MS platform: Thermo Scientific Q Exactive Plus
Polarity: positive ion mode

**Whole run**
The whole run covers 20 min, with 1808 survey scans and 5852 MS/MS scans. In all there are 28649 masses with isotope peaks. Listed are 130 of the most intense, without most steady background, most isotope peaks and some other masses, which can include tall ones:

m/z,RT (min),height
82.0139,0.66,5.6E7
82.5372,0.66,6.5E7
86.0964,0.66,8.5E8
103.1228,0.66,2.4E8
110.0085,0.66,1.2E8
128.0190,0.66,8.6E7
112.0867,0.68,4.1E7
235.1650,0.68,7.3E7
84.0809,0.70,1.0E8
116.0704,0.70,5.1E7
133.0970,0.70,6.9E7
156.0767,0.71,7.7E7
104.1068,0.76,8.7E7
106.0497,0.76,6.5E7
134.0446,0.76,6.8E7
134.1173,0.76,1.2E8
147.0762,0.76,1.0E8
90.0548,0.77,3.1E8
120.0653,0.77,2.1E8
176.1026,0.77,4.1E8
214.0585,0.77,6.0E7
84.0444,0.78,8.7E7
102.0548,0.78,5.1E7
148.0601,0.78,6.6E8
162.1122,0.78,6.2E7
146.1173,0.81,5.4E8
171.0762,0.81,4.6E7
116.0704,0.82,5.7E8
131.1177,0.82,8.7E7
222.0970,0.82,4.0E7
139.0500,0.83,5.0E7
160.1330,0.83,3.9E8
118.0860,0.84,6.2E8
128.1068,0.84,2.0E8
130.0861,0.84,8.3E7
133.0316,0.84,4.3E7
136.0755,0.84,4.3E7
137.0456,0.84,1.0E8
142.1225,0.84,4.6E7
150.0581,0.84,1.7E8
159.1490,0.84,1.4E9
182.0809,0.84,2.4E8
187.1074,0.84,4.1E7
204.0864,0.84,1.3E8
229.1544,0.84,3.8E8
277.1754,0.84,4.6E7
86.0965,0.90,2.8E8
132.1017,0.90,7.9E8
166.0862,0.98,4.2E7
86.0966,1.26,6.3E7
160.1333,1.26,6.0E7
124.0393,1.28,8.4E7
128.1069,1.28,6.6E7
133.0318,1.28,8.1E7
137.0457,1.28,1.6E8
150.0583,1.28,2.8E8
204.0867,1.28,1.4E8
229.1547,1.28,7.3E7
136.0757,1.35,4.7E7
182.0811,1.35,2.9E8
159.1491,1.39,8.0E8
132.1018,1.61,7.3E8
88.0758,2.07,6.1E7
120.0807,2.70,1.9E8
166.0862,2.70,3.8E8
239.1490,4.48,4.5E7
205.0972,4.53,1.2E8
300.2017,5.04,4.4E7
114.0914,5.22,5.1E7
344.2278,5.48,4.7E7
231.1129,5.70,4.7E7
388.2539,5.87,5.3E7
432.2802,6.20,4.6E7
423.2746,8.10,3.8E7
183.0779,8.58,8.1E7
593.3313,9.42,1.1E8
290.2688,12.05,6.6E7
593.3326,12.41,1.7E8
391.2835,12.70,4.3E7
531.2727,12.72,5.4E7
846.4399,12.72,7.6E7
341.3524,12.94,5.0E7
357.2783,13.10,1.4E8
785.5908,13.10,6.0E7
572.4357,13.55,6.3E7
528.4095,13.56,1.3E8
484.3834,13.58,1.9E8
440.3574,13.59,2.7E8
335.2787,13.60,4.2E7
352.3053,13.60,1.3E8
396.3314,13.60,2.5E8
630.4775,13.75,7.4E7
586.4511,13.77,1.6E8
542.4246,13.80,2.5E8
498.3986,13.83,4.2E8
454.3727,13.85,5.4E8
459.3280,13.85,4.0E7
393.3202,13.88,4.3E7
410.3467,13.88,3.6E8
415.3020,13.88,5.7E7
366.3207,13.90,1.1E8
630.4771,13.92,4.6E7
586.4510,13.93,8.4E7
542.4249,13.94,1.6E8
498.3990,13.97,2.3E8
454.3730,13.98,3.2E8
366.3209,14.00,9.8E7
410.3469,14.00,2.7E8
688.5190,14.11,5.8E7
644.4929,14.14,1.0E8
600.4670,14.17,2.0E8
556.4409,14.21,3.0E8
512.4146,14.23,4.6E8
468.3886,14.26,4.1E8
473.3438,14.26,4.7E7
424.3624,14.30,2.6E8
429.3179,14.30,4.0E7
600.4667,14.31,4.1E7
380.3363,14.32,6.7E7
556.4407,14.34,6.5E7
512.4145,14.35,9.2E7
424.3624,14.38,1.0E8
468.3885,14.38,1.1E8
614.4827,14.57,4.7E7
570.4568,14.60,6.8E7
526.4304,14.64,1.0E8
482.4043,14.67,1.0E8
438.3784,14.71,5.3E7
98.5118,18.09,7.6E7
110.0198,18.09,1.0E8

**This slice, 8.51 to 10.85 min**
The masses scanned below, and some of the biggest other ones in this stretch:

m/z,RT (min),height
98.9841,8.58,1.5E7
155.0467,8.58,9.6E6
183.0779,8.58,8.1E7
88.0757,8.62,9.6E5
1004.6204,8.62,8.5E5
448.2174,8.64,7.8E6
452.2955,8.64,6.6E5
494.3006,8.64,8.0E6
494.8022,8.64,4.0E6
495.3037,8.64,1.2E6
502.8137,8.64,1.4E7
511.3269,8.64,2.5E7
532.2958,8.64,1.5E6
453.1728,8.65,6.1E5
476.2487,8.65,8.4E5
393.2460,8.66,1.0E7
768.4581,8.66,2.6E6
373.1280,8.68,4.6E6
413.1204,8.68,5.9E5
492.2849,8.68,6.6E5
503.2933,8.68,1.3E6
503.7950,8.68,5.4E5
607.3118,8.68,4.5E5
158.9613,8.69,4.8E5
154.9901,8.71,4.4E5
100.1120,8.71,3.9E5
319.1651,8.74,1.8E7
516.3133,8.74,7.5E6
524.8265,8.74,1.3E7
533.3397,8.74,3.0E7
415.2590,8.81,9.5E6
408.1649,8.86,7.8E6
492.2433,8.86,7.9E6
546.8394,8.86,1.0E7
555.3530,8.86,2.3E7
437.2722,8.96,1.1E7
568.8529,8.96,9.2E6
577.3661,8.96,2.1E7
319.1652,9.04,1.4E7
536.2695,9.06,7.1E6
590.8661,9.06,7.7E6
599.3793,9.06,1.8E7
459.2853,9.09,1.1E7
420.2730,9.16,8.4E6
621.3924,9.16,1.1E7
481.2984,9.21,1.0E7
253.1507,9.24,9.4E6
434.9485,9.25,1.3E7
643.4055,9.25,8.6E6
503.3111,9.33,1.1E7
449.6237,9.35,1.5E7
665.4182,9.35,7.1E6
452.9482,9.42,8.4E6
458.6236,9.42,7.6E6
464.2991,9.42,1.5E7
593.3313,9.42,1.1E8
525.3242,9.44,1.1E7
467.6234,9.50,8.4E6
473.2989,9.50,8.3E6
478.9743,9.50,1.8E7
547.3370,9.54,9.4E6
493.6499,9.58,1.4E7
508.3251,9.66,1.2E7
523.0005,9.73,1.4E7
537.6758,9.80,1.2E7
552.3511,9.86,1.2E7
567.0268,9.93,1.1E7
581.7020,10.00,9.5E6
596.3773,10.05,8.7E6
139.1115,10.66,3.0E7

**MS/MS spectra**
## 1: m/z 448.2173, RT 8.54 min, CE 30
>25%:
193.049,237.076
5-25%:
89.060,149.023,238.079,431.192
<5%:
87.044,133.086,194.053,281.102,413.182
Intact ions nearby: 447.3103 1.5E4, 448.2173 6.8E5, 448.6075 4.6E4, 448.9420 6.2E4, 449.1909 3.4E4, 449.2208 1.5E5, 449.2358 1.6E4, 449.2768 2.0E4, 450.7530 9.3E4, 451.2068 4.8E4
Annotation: [M+NH4]+ of C20H30O10; a weak lead is O=C(OCCOCCOCCO)c1ccc(C(=O)OCCOCCOCCO)cc1 or something close to it. Estimated probability 0.51. Class: Benzene and substituted derivatives.
Candidates for C20H30O10 [M+NH4]+, with the chance of each: O=C(OCCOCCOCCO)c1ccc(C(=O)OCCOCCOCCO)cc1, p=0.18; O=C(OCCOCCOCCO)c1ccccc1C(=O)OCCOCCOCCO, p=0.15; not listed, p=0.67
Peaks: m/z 89.060 C4H9O2+; m/z 133.086 C6H13O3+; m/z 149.023 C8H5O3+; m/z 193.049 C10H9O4+; m/z 237.076 C12H13O5+; m/z 431.192 C20H31O10+ loss of NH3

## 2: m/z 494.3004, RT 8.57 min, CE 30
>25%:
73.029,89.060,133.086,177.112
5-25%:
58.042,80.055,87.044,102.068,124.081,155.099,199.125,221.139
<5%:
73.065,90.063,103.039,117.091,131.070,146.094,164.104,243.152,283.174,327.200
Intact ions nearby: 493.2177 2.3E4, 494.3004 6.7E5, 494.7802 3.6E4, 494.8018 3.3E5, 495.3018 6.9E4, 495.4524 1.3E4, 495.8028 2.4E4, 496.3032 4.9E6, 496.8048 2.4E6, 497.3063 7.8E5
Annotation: Reads as multiply charged ion. Another ion of the same compound would help confirm this. Estimated probability 0.90.

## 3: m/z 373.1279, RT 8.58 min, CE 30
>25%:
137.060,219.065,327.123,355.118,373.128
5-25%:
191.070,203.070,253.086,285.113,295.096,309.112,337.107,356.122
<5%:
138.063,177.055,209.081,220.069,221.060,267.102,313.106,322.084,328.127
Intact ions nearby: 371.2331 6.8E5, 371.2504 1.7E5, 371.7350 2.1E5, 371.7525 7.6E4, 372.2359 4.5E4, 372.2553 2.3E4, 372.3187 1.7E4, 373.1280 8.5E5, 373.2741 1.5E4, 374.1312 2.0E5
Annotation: The ion is C20H21O7+. Estimated probability 1.00.
Peaks: m/z 137.060 C8H9O2+; m/z 191.070 C11H11O3+; m/z 203.070 C12H11O3+; m/z 209.081 C11H13O4+; m/z 219.065 C12H11O4+; m/z 253.086 C16H13O3+; m/z 267.102 C17H15O3+; m/z 285.113 C17H17O4+ loss of C3H4O3; m/z 295.096 C18H15O4+ loss of C2H6O3; m/z 309.112 C19H17O4+ loss of CH2O2 + H2O; m/z 313.106 C18H17O5+ loss of C2H4O2; m/z 327.123 C19H19O5+ loss of CH2O2; m/z 337.107 C20H17O5+ loss of 2 H2O; m/z 355.118 C20H19O6+ loss of H2O; m/z 373.128 C20H21O7+ (precursor)

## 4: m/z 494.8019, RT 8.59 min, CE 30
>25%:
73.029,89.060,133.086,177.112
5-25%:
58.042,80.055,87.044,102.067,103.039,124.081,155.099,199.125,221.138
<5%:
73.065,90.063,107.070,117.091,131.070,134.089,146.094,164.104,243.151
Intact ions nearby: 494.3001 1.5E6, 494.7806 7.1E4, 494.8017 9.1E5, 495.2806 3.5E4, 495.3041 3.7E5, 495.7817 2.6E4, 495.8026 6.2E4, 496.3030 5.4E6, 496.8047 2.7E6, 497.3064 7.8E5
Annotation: Low-mass fragments fit 133.086 C6H13O3+, 103.039 C4H7O3+, 89.060 C4H9O2+, 87.044 C4H7O2+, 73.029 C3H5O2+. Commonly read as 133.086 (polyethylene glycol unit), 89.060 (polyethylene glycol unit), though other structures fit. The spectrum may be mixed.

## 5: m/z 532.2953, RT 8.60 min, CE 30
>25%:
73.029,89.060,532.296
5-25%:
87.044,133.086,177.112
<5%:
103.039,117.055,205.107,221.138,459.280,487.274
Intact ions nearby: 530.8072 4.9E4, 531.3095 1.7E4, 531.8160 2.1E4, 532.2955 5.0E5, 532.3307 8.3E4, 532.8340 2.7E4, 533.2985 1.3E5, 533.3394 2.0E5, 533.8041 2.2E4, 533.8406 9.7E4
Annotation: Ion C22H46NO13+, likely [M+NH4]+ of C22H42O13; structure open. Estimated probability 0.72. Class: Carboxylic acids and derivatives.
Candidates for C22H42O13 [M+NH4]+, with the chance of each: O=C(O)CCOCCOCCOCCOCCOCCOCCOCCOCCOCCC(=O)O, p=0.18; O=COCCOCCOCCOCCOCCOCCOCCOCCOCCOCCOC=O (in silico), p=0.09; O=CC(=O)OCCOCCOCCOCCOCCOCCOCCOCCOCCOCCO (in silico), p=0.03; not listed, p=0.70
Peaks: m/z 73.029 C3H5O2+; m/z 87.044 C4H7O2+; m/z 89.060 C4H9O2+; m/z 133.086 C6H13O3+; m/z 177.112 C8H17O4+; m/z 205.107 C9H17O5+; m/z 487.274 C21H43O12+ loss of CH3NO; m/z 532.296 C22H46NO13+ (precursor)

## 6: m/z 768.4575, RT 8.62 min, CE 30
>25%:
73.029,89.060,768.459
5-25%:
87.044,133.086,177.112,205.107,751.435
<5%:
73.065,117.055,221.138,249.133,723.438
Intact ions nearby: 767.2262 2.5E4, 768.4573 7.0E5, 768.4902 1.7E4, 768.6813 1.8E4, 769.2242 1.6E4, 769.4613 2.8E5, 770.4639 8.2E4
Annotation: Ion C33H70NO18+, likely [M+NH4]+ of C33H66O18; structure open. Estimated probability 0.77.
Candidates for C33H66O18 [M+NH4]+, with the chance of each: O=C(O)CCOCCOCCOCCOCCOCCOCCOCCOCCOCCOCCOCCOCCOCCOCCOCCO, p=0.20; COC(=O)COCCOCCOCCOCCOCCOCCOCCOCCOCCOCCOCCOCCOCCOCCOCCO, p=0.11; O=COCCOCCOCCOCCOCCOCCOCCOCCOCCOCCOCCOCCOCCOCCOCCOCCO (in silico), p=0.09; not listed, p=0.60
Peaks: m/z 73.029 C3H5O2+; m/z 87.044 C4H7O2+; m/z 89.060 C4H9O2+; m/z 133.086 C6H13O3+; m/z 177.112 C8H17O4+; m/z 205.107 C9H17O5+; m/z 751.435 C33H67O18+ loss of NH3; m/z 768.459 C33H70NO18+ (precursor)

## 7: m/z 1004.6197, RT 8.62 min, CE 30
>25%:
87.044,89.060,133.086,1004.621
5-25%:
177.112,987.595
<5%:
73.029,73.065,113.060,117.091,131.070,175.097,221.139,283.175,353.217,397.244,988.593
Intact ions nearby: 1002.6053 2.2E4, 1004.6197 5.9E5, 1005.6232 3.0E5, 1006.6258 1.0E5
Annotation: [M+NH4]+ of C44H90O23, probably OCCOCCOCCOCCOCCOCCOCCOCCOCCOCCOCCOCCOCCOCCOCCOCCOCCOCCOCCOCCOCCOCCO. Estimated probability 0.73. Class: Organooxygen compounds.
Candidates for C44H90O23 [M+NH4]+, with the chance of each: OCCOCCOCCOCCOCCOCCOCCOCCOCCOCCOCCOCCOCCOCCOCCOCCOCCOCCOCCOCCOCCOCCO, p=0.73; not listed, p=0.27
Peaks: m/z 87.044 C4H7O2+; m/z 89.060 C4H9O2+ (piece *CCOCCO); m/z 131.070 C6H11O3+; m/z 133.086 C6H13O3+ (piece *CCOCCOCCO); m/z 177.112 C8H17O4+ (piece *CCOCCOCCOCCO); m/z 987.595 C44H91O23+ loss of NH3; m/z 988.593 C43H90NO23+ loss of CH4; m/z 1004.621 C44H94NO23+ (precursor)

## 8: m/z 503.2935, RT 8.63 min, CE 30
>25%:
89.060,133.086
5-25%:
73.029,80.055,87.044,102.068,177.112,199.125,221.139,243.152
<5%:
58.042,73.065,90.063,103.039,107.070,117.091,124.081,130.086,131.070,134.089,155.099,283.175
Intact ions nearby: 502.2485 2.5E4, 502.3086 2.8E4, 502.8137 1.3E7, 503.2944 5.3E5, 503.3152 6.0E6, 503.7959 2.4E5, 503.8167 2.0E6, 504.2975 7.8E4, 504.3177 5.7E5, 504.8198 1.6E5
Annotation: Low-mass fragments fit 133.086 C6H13O3+, 89.060 C4H9O2+, 87.044 C4H7O2+, 73.029 C3H5O2+. Commonly read as 133.086 (polyethylene glycol unit), 89.060 (polyethylene glycol unit), though other structures fit. The spectrum may be mixed.

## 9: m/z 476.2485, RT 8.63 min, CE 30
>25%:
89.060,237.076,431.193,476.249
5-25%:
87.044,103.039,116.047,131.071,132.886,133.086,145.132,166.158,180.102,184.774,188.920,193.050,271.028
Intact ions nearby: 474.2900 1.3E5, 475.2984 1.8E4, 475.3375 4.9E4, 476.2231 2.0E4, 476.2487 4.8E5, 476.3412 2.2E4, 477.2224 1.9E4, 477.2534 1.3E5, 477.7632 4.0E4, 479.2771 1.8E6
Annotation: Ion C22H38NO10+, likely [M+NH4]+ of C22H34O10; structure open. Estimated probability 0.73.
Peaks: m/z 87.044 C4H7O2+; m/z 89.060 C4H9O2+; m/z 103.039 C4H7O3+; m/z 131.071 C6H11O3+; m/z 133.086 C6H13O3+; m/z 166.158 C11H20N+; m/z 180.102 C10H14NO2+; m/z 193.050 C10H9O4+; m/z 237.076 C12H13O5+; m/z 476.249 C22H38NO10+ (precursor)

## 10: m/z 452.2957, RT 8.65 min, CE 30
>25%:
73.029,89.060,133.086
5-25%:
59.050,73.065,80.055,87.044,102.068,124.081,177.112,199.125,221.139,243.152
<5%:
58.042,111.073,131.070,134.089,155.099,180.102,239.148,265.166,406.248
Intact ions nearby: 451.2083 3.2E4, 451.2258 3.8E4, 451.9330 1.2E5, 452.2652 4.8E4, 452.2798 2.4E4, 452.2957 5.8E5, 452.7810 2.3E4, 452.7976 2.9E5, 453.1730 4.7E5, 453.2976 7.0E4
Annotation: Low-mass fragments fit 133.086 C6H13O3+, 89.060 C4H9O2+, 87.044 C4H7O2+, 73.065 C4H9O+, 73.029 C3H5O2+. Commonly read as 133.086 (polyethylene glycol unit), 89.060 (polyethylene glycol unit), though other structures fit. Ranked ion formulas (unconfirmed): C20H42N3O8+ 0.45. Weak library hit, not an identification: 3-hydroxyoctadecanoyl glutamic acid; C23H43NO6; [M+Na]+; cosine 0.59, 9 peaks.

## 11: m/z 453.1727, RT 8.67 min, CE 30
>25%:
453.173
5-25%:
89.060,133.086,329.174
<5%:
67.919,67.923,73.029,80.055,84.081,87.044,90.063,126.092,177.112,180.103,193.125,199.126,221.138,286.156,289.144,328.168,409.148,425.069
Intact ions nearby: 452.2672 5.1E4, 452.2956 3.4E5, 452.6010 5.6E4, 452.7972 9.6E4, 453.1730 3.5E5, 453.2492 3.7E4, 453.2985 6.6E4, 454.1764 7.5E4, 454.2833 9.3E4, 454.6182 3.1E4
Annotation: Elutes with scan 1, and together they fit one molecule, C20H30O10, as [M+NH4]+ there and [M+Na]+ here. From this scan alone: Low-mass fragments fit 133.086 C6H13O3+, 126.092 C7H12NO+, 89.060 C4H9O2+, 87.044 C4H7O2+, 84.081 C5H10N+, 73.029 C3H5O2+. Commonly read as 133.086 (polyethylene glycol unit), 89.060 (polyethylene glycol unit), though other structures fit.

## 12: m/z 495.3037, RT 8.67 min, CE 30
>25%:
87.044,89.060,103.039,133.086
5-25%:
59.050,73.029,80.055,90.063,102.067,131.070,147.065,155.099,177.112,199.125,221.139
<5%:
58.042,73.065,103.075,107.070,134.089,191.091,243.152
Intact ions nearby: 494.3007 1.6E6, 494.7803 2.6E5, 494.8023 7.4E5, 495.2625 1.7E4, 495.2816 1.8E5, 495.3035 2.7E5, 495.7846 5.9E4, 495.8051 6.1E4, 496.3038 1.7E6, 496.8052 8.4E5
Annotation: Low-mass fragments fit 147.065 C6H11O4+, 133.086 C6H13O3+, 131.070 C6H11O3+, 103.039 C4H7O3+, 89.060 C4H9O2+, 87.044 C4H7O2+, 73.029 C3H5O2+, 59.050 C3H7O+. Commonly read as 133.086 (polyethylene glycol unit), 89.060 (polyethylene glycol unit), though other structures fit. The spectrum may be mixed.

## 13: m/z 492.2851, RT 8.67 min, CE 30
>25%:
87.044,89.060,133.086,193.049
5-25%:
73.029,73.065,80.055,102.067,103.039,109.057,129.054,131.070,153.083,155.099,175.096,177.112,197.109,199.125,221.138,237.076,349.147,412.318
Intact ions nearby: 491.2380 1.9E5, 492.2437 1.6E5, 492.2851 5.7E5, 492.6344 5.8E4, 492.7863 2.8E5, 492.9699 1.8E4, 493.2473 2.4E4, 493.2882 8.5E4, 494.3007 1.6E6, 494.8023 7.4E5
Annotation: Low-mass fragments fit 133.086 C6H13O3+, 131.070 C6H11O3+, 129.054 C6H9O3+, 103.039 C4H7O3+, 89.060 C4H9O2+, 87.044 C4H7O2+, 73.065 C4H9O+, 73.029 C3H5O2+. Commonly read as 133.086 (polyethylene glycol unit), 89.060 (polyethylene glycol unit), though other structures fit.

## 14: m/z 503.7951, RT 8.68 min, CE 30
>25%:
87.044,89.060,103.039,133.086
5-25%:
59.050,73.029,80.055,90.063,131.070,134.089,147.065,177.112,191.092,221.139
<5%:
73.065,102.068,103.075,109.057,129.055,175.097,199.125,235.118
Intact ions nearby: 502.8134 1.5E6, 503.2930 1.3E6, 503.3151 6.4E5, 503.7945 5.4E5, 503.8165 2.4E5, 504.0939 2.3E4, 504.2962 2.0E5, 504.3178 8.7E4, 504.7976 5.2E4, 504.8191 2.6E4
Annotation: Low-mass fragments fit 133.086 C6H13O3+, 131.070 C6H11O3+, 103.039 C4H7O3+, 89.060 C4H9O2+, 87.044 C4H7O2+, 73.029 C3H5O2+, 59.050 C3H7O+. Commonly read as 133.086 (polyethylene glycol unit), 89.060 (polyethylene glycol unit), though other structures fit. The spectrum may be mixed.

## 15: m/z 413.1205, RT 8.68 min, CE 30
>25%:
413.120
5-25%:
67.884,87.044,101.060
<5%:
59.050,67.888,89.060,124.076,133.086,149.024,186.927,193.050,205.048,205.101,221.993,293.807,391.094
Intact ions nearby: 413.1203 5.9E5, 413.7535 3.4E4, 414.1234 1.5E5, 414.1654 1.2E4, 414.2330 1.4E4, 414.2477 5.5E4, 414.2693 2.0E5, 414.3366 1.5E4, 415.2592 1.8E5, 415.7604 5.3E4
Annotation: Best ion formula, uncertain: C20H22NaO8+. Estimated probability 0.77.
Peaks: m/z 59.050 C3H7O+; m/z 87.044 C4H7O2+; m/z 89.060 C4H9O2+; m/z 101.060 C5H9O2+; m/z 133.086 C6H13O3+; m/z 149.024 C8H5O3+; m/z 193.050 C10H9O4+; m/z 205.048 C9H10NaO4+; m/z 205.101 C16H13+; m/z 413.120 C20H22NaO8+ (precursor)

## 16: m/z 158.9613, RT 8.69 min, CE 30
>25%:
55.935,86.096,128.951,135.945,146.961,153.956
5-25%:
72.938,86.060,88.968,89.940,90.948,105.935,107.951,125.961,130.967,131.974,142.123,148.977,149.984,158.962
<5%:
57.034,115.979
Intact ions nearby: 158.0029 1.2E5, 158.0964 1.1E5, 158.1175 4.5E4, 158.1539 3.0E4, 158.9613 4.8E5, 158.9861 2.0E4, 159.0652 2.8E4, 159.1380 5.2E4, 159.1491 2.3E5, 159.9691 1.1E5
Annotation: Reads as salt cluster ion. Estimated probability 0.80.

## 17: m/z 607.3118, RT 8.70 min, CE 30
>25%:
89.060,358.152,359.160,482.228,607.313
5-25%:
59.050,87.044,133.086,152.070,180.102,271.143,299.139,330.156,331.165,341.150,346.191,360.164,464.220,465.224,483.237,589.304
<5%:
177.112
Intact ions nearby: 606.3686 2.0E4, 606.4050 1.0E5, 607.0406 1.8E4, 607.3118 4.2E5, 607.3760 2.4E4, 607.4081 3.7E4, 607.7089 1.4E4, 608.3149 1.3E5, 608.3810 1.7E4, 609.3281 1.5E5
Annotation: Best ion formula, uncertain: C33H43N4O7+. A better scan would help confirm this. Estimated probability 0.72.
Peaks: m/z 59.050 C3H7O+; m/z 87.044 C4H7O2+; m/z 152.070 C8H10NO2+; m/z 180.102 C10H14NO2+; m/z 271.143 C16H19N2O2+; m/z 299.139 C17H19N2O3+; m/z 331.165 C18H23N2O4+; m/z 341.150 C19H21N2O4+; m/z 346.191 C22H24N3O+; m/z 358.152 C19H22N2O5+•; m/z 359.160 C19H23N2O5+; m/z 482.228 C26H32N3O6+; m/z 483.237 C28H35O7+; m/z 589.304 C33H41N4O6+ loss of H2O; m/z 607.313 C33H43N4O7+ (precursor)

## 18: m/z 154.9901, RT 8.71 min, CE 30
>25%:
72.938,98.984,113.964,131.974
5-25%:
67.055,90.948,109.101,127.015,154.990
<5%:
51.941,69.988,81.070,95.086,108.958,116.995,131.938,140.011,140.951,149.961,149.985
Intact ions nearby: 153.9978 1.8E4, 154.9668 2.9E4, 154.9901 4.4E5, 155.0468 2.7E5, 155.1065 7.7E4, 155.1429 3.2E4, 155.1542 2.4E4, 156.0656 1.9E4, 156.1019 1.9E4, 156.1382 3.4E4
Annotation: Reads as inorganic or metal-containing ion. Estimated probability 0.80. The spectrum may be mixed.

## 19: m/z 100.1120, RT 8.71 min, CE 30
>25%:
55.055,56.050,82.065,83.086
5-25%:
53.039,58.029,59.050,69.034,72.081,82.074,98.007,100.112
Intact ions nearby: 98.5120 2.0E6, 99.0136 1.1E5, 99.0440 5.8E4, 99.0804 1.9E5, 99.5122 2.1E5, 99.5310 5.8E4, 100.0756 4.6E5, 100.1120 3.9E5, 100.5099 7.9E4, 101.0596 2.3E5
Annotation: Ion C6H14N+, likely [M+H]+ of C6H13N; structure open. Estimated probability 0.98.
Candidates for C6H13N [M+H]+, with the chance of each: Cyclohexylamine, NC1CCCCC1, p=0.44; not listed, p=0.56
Peaks: m/z 53.039 C4H5+; m/z 55.055 C4H7+ loss of C2H7N; m/z 56.050 C3H6N+ loss of C3H8; m/z 72.081 C4H10N+ loss of C2H4; m/z 83.086 C6H11+ loss of NH3; m/z 100.112 C6H14N+ (precursor)

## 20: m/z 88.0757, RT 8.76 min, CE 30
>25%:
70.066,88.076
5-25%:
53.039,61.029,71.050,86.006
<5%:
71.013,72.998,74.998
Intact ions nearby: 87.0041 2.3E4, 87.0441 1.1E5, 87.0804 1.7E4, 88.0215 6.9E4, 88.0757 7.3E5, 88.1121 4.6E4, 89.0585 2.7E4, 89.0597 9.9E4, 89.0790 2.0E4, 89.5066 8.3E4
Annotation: Ion C4H10NO+, likely [M+H]+ of C4H9NO; structure open. Estimated probability 0.91.
Peaks: m/z 53.039 C4H5+ loss of H2O + NH3; m/z 70.066 C4H8N+ loss of H2O; m/z 71.050 C4H7O+ loss of NH3; m/z 88.076 C4H10NO+ (precursor)

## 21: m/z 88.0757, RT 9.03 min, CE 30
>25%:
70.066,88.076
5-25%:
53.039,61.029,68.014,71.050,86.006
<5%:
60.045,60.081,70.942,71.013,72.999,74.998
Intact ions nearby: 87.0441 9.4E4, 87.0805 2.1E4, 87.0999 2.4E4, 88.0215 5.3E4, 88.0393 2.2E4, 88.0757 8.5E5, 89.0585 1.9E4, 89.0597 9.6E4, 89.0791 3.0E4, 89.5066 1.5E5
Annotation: Ion C4H10NO+, likely [M+H]+ of C4H9NO; structure open. Estimated probability 0.91.
Peaks: m/z 53.039 C4H5+ loss of H2O + NH3; m/z 70.066 C4H8N+ loss of H2O; m/z 71.050 C4H7O+ loss of NH3; m/z 88.076 C4H10NO+ (precursor)

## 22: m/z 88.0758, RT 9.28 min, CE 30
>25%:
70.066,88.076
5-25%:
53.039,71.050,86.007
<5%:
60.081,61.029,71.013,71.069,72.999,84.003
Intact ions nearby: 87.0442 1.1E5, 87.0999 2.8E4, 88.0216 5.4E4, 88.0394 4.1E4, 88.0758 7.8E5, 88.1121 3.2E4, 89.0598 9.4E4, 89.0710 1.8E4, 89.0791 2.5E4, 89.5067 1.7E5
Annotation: Ion C4H10NO+, likely [M+H]+ of C4H9NO; structure open. Estimated probability 0.91.
Peaks: m/z 53.039 C4H5+ loss of H2O + NH3; m/z 70.066 C4H8N+ loss of H2O; m/z 71.050 C4H7O+ loss of NH3; m/z 88.076 C4H10NO+ (precursor)

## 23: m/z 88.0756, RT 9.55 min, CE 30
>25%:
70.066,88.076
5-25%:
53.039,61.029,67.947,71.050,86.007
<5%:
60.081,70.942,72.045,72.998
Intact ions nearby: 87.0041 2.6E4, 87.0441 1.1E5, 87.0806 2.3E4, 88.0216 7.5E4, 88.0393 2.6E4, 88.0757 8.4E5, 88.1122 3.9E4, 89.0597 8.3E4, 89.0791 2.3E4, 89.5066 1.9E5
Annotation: Ion C4H10NO+, likely [M+H]+ of C4H9NO; structure open. Estimated probability 0.93.
Candidates for C4H9NO [M+H]+, with the chance of each: 3-iminobutan-2-ol, CC(=N)C(C)O, p=0.13; 4-iminobutan-2-ol, CC(O)CC=N, p=0.08; 4-iminobutan-1-ol, N=CCCCO, p=0.05; not listed, p=0.74
Peaks: m/z 53.039 C4H5+ loss of H2O + NH3; m/z 70.066 C4H8N+ loss of H2O; m/z 71.050 C4H7O+ loss of NH3; m/z 88.076 C4H10NO+ (precursor)

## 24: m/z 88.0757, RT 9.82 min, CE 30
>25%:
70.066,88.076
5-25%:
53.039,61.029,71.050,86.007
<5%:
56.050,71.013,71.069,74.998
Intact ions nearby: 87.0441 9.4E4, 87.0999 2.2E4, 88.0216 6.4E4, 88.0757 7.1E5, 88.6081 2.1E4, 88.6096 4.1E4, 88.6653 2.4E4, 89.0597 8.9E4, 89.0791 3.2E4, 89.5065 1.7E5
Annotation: Ion C4H10NO+, likely [M+H]+ of C4H9NO; structure open. Estimated probability 0.94.
Candidates for C4H9NO [M+H]+, with the chance of each: 3-iminobutan-2-ol, CC(=N)C(C)O, p=0.13; 4-iminobutan-2-ol, CC(O)CC=N, p=0.08; 4-iminobutan-1-ol, N=CCCCO, p=0.05; not listed, p=0.74
Peaks: m/z 53.039 C4H5+ loss of H2O + NH3; m/z 70.066 C4H8N+ loss of H2O; m/z 71.050 C4H7O+ loss of NH3; m/z 88.076 C4H10NO+ (precursor)

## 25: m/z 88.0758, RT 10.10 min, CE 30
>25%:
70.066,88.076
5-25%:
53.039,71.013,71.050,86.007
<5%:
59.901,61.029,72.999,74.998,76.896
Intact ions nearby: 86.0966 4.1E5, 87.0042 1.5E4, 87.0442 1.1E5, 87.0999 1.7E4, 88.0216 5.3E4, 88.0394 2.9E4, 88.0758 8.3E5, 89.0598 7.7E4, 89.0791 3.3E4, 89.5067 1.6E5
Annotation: Ion C4H10NO+, likely [M+H]+ of C4H9NO; structure open. Estimated probability 0.94.
Candidates for C4H9NO [M+H]+, with the chance of each: 3-iminobutan-2-ol, CC(=N)C(C)O, p=0.13; 4-iminobutan-2-ol, CC(O)CC=N, p=0.08; 4-iminobutan-1-ol, N=CCCCO, p=0.05; not listed, p=0.74
Peaks: m/z 53.039 C4H5+ loss of H2O + NH3; m/z 70.066 C4H8N+ loss of H2O; m/z 71.050 C4H7O+ loss of NH3; m/z 88.076 C4H10NO+ (precursor)

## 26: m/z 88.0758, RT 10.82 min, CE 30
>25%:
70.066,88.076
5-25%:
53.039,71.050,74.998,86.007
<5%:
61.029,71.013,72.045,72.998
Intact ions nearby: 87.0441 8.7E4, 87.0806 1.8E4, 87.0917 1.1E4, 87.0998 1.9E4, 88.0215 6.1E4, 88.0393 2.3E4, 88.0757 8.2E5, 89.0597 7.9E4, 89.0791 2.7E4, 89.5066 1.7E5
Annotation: Ion C4H10NO+, likely [M+H]+ of C4H9NO; structure open. Estimated probability 0.91.
Peaks: m/z 53.039 C4H5+ loss of H2O + NH3; m/z 70.066 C4H8N+ loss of H2O; m/z 71.050 C4H7O+ loss of NH3; m/z 88.076 C4H10NO+ (precursor)

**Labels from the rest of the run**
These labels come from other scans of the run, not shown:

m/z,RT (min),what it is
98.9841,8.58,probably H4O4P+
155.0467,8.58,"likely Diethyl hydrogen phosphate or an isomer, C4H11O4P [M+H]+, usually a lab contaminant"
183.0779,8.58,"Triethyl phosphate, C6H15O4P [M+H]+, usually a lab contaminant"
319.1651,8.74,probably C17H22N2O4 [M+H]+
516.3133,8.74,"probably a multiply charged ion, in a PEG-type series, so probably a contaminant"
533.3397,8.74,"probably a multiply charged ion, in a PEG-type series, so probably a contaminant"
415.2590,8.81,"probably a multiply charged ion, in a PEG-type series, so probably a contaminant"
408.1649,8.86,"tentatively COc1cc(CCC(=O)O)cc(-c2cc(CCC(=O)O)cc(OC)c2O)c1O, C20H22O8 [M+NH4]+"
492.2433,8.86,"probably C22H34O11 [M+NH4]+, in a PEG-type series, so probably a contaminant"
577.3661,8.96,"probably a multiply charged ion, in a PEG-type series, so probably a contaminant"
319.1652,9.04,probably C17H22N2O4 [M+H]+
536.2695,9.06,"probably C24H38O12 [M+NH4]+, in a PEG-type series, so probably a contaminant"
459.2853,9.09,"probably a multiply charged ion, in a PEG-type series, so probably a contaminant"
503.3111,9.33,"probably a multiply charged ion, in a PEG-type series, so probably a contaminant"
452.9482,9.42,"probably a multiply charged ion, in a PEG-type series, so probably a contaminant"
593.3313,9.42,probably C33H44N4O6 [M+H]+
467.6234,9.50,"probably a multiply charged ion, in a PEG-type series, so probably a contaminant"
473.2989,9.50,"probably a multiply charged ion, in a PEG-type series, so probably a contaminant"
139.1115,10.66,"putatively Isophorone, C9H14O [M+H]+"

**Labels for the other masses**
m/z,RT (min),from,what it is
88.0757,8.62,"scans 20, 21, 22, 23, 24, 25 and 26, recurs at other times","probably C4H9NO [M+H]+ (perhaps background, or a peak's tail)"
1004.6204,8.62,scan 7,"likely OCCOCCOCCOCCOCCOCCOCCOCCOCCOCCOCCOCCOCCOCCOCCOCCOCCOCCOCCOCCOCCOCCO, C44H90O23 [M+NH4]+, usually a lab contaminant"
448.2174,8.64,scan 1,"tentatively O=C(OCCOCCOCCO)c1ccc(C(=O)OCCOCCOCCO)cc1 or an isomer, C20H30O10 [M+NH4]+, usually a lab contaminant"
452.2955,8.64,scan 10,unknown
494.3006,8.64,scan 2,"probably a multiply charged ion, in a PEG-type series, so probably a contaminant"
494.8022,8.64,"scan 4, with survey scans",probably an isotope peak of 494.3006
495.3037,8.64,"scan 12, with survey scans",probably an isotope peak of 494.3006
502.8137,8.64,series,"likely a PEG-type polymer or detergent, one of a series with steps of C2H4O"
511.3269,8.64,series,"likely a PEG-type polymer or detergent, one of a series with steps of C2H4O"
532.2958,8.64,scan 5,probably C22H42O13 [M+NH4]+
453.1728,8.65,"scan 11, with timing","probably [M+Na]+ of the molecule that gives 448.2174 (tentatively O=C(OCCOCCOCCO)c1ccc(C(=O)OCCOCCOCCO)cc1 or an isomer), usually a lab contaminant"
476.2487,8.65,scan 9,probably C22H34O10 [M+NH4]+
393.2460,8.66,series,"likely a PEG-type polymer or detergent, one of a series with steps of C2H4O"
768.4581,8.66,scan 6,"probably C33H66O18 [M+NH4]+, in a PEG-type series, so probably a contaminant"
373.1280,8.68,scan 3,C20H21O7+
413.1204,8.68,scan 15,tentatively C20H22NaO8+
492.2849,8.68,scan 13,unknown
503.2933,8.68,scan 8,unknown
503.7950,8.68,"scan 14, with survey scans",probably an isotope peak of 503.2933
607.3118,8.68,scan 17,tentatively C33H43N4O7+
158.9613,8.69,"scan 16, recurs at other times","probably a salt cluster ion (perhaps background, or a peak's tail)"
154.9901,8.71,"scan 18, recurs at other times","probably an inorganic or metal-containing ion (perhaps background, or a peak's tail)"
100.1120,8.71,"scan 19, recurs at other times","probably C6H13N [M+H]+ (perhaps background, or a peak's tail)"
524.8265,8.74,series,"likely a PEG-type polymer or detergent, one of a series with steps of C2H4O"
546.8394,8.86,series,"likely a PEG-type polymer or detergent, one of a series with steps of C2H4O"
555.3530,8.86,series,"likely a PEG-type polymer or detergent, one of a series with steps of C2H4O"
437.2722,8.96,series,"likely a PEG-type polymer or detergent, one of a series with steps of C2H4O"
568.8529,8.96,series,"likely a PEG-type polymer or detergent, one of a series with steps of C2H4O"
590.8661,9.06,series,"likely a PEG-type polymer or detergent, one of a series with steps of C2H4O"
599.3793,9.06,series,"likely a PEG-type polymer or detergent, one of a series with steps of C2H4O"
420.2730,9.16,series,"likely a PEG-type polymer or detergent, one of a series with steps of C2H4O"
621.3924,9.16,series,"likely a PEG-type polymer or detergent, one of a series with steps of C2H4O"
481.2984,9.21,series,"likely a PEG-type polymer or detergent, one of a series with steps of C2H4O"
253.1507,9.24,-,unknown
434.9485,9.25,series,"likely a PEG-type polymer or detergent, one of a series with steps of C2H4O"
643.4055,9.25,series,"likely a PEG-type polymer or detergent, one of a series with steps of C2H4O"
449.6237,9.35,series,"likely a PEG-type polymer or detergent, one of a series with steps of C2H4O"
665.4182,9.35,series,"likely a PEG-type polymer or detergent, one of a series with steps of C2H4O"
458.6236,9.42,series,"likely a PEG-type polymer or detergent, one of a series with steps of C2H4O"
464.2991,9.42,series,"likely a PEG-type polymer or detergent, one of a series with steps of C2H4O"
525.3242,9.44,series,"likely a PEG-type polymer or detergent, one of a series with steps of C2H4O"
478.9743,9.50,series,"likely a PEG-type polymer or detergent, one of a series with steps of C2H4O"
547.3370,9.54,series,"likely a PEG-type polymer or detergent, one of a series with steps of C2H4O"
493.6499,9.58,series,"likely a PEG-type polymer or detergent, one of a series with steps of C2H4O"
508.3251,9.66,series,"likely a PEG-type polymer or detergent, one of a series with steps of C2H4O"
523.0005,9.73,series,"likely a PEG-type polymer or detergent, one of a series with steps of C2H4O"
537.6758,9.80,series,"likely a PEG-type polymer or detergent, one of a series with steps of C2H4O"
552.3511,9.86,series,"likely a PEG-type polymer or detergent, one of a series with steps of C2H4O"
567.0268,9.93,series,"likely a PEG-type polymer or detergent, one of a series with steps of C2H4O"
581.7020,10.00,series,"likely a PEG-type polymer or detergent, one of a series with steps of C2H4O"
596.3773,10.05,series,"likely a PEG-type polymer or detergent, one of a series with steps of C2H4O"

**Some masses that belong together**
- At 8.64 min, 2 masses probably come from one molecule, tentatively O=C(OCCOCCOCCO)c1ccc(C(=O)OCCOCCOCCO)cc1 or an isomer (C20H30O10), usually a lab contaminant: 448.2174 [M+NH4]+ and 453.1728 [M+Na]+.